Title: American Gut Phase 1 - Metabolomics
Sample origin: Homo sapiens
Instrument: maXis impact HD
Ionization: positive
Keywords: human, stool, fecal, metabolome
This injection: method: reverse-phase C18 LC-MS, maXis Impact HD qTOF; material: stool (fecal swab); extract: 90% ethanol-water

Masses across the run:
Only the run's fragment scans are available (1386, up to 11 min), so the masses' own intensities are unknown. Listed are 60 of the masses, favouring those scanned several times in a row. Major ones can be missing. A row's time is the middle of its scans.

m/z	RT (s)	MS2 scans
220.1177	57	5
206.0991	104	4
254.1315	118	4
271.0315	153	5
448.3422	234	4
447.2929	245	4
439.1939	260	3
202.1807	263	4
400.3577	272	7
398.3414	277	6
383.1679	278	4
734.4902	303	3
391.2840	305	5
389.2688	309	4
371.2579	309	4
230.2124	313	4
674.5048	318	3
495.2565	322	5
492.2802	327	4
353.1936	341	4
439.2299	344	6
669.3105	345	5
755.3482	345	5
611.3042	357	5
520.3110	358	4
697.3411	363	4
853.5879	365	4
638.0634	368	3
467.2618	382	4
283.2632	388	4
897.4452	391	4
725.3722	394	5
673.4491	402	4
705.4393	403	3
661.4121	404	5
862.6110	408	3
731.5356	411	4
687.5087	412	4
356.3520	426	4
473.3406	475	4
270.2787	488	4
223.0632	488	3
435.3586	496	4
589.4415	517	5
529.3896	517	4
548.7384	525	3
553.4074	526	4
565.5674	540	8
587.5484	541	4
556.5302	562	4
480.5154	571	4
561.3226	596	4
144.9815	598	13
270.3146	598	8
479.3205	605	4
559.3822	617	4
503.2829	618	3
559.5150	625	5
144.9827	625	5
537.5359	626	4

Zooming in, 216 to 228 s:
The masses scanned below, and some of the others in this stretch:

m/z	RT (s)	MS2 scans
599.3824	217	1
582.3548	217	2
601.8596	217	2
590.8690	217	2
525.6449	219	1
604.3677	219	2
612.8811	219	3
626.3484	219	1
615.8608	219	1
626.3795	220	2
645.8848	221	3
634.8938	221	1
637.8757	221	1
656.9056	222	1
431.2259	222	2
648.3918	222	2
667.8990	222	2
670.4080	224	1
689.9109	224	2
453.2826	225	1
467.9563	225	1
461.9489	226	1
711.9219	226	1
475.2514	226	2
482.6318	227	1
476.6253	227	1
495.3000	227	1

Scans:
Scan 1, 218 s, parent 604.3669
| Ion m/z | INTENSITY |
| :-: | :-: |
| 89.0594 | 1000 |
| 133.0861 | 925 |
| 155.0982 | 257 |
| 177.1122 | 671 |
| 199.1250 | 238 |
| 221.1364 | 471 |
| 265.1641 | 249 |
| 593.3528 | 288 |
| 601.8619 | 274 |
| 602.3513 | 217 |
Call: Tentative composition C30H54NO11+. A better scan would help confirm this.
Annotated peaks:
- 265.1641 C12H25O6+
- 177.1122 C8H17O4+
- 133.0861 C6H13O3+
- 89.0594 C4H9O2+

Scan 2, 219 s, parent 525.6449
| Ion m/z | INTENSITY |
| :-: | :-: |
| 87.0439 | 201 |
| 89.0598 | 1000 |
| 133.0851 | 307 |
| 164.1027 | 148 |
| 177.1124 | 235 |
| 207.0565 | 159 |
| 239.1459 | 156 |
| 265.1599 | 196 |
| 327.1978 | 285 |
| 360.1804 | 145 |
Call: Low-mass fragments fit 89.0598 C4H9O2+, 87.0439 C4H7O2+.

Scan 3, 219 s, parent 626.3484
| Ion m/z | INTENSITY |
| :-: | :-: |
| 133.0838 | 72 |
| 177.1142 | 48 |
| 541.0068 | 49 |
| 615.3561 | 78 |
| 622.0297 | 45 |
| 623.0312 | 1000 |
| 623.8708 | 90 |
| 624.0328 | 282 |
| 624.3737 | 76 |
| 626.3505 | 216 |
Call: Tentative composition C30H53NNaO11+. Another ion of the same compound would help confirm this. Much of the strong signal is not assigned to this ion.

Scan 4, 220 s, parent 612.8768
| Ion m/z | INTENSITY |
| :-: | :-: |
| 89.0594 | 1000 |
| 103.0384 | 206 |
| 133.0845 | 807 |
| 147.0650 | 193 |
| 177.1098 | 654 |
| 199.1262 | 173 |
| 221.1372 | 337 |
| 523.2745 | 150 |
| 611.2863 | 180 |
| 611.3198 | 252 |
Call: Low-mass fragments fit 103.0384 C4H7O3+, 89.0594 C4H9O2+.

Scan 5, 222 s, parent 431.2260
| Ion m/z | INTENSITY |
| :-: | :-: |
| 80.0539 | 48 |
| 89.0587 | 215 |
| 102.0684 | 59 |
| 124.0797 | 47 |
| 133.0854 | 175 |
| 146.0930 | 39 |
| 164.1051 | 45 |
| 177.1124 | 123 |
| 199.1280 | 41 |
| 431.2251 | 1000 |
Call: Ion C19H36NaO9+, likely [M+Na]+ of C19H36O9; structure open. Another ion of the same compound would help confirm this.
Annotated peaks:
- 431.2251 precursor
- 177.1124 C8H17O4+
- 133.0854 C6H13O3+
- 89.0587 C4H9O2+

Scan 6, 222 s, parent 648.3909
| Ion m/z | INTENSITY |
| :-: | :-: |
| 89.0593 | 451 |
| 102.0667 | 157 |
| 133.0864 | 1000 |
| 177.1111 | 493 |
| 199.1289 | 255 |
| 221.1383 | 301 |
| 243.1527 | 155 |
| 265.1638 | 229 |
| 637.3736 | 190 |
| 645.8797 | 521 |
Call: Tentative composition C32H58NO12+. A better scan would help confirm this.
Annotated peaks:
- 265.1638 C12H25O6+
- 221.1383 C10H21O5+
- 177.1111 C8H17O4+
- 133.0864 C6H13O3+
- 89.0593 C4H9O2+

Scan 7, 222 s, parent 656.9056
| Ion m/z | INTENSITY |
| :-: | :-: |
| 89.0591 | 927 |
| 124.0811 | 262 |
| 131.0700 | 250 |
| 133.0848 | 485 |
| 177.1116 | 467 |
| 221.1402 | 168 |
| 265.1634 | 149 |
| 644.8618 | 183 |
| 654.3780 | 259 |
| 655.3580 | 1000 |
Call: Low-mass fragments fit 89.0591 C4H9O2+.

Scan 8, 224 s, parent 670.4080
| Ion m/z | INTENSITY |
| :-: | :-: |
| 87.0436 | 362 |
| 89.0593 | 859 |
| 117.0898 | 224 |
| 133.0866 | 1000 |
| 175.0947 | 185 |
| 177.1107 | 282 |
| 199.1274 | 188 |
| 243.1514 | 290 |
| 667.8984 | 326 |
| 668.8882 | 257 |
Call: Low-mass fragments fit 133.0866 C6H13O3+, 89.0593 C4H9O2+, 87.0436 C4H7O2+.

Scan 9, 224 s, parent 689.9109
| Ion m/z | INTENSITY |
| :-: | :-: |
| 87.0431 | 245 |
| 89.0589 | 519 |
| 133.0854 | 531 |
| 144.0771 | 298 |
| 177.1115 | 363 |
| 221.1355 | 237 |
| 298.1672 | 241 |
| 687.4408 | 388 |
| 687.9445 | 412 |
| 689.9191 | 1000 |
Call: Low-mass fragments fit 89.0589 C4H9O2+, 87.0431 C4H7O2+.

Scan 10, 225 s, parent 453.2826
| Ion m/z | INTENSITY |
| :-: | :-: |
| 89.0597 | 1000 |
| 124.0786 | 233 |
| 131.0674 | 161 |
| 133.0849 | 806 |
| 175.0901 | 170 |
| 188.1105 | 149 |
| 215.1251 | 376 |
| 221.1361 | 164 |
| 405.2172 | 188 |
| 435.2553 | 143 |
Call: Low-mass fragments fit 89.0597 C4H9O2+.

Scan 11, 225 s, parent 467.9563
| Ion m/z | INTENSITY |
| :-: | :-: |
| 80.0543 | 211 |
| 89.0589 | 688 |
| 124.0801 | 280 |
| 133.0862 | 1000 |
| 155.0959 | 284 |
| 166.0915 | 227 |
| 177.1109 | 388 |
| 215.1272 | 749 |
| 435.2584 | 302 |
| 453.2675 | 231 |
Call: Low-mass fragments fit 133.0862 C6H13O3+, 89.0589 C4H9O2+.

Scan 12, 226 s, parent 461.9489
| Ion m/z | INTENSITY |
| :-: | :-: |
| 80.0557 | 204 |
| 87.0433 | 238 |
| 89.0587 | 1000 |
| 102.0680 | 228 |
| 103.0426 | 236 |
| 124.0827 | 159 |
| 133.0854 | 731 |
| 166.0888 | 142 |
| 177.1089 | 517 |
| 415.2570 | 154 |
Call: Low-mass fragments fit 89.0587 C4H9O2+, 87.0433 C4H7O2+.

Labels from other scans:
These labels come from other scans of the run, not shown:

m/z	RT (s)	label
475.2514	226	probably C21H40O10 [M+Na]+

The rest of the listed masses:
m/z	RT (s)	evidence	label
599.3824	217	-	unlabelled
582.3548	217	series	probably an ethoxylated polymer, one of a series 44.026 Da apart in neutral mass
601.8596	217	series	probably an ethoxylated polymer, one of a series 44.026 Da apart in neutral mass
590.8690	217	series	probably an ethoxylated polymer, one of a series 44.026 Da apart in neutral mass
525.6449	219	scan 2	unlabelled
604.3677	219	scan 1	tentatively C30H54NO11+, in a PEG-type series, so probably a contaminant
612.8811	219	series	probably an ethoxylated polymer, one of a series 44.026 Da apart in neutral mass
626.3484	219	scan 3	tentatively C30H53NNaO11+ (the spectrum may be mixed)
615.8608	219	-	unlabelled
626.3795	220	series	probably an ethoxylated polymer, one of a series 44.026 Da apart in neutral mass
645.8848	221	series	probably an ethoxylated polymer, one of a series 44.026 Da apart in neutral mass
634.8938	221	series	probably an ethoxylated polymer, one of a series 44.026 Da apart in neutral mass
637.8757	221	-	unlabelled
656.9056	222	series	probably an ethoxylated polymer, one of a series 44.026 Da apart in neutral mass
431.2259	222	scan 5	probably C19H36O9 [M+Na]+
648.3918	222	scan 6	tentatively C32H58NO12+, in a PEG-type series, so probably a contaminant
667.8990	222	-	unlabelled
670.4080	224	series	probably an ethoxylated polymer, one of a series 44.026 Da apart in neutral mass
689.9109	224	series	probably an ethoxylated polymer, one of a series 44.026 Da apart in neutral mass
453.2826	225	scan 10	unlabelled
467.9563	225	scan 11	unlabelled
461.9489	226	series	probably an ethoxylated polymer, one of a series 44.026 Da apart in neutral mass
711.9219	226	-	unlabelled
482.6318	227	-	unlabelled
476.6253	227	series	probably an ethoxylated polymer, one of a series 44.026 Da apart in neutral mass
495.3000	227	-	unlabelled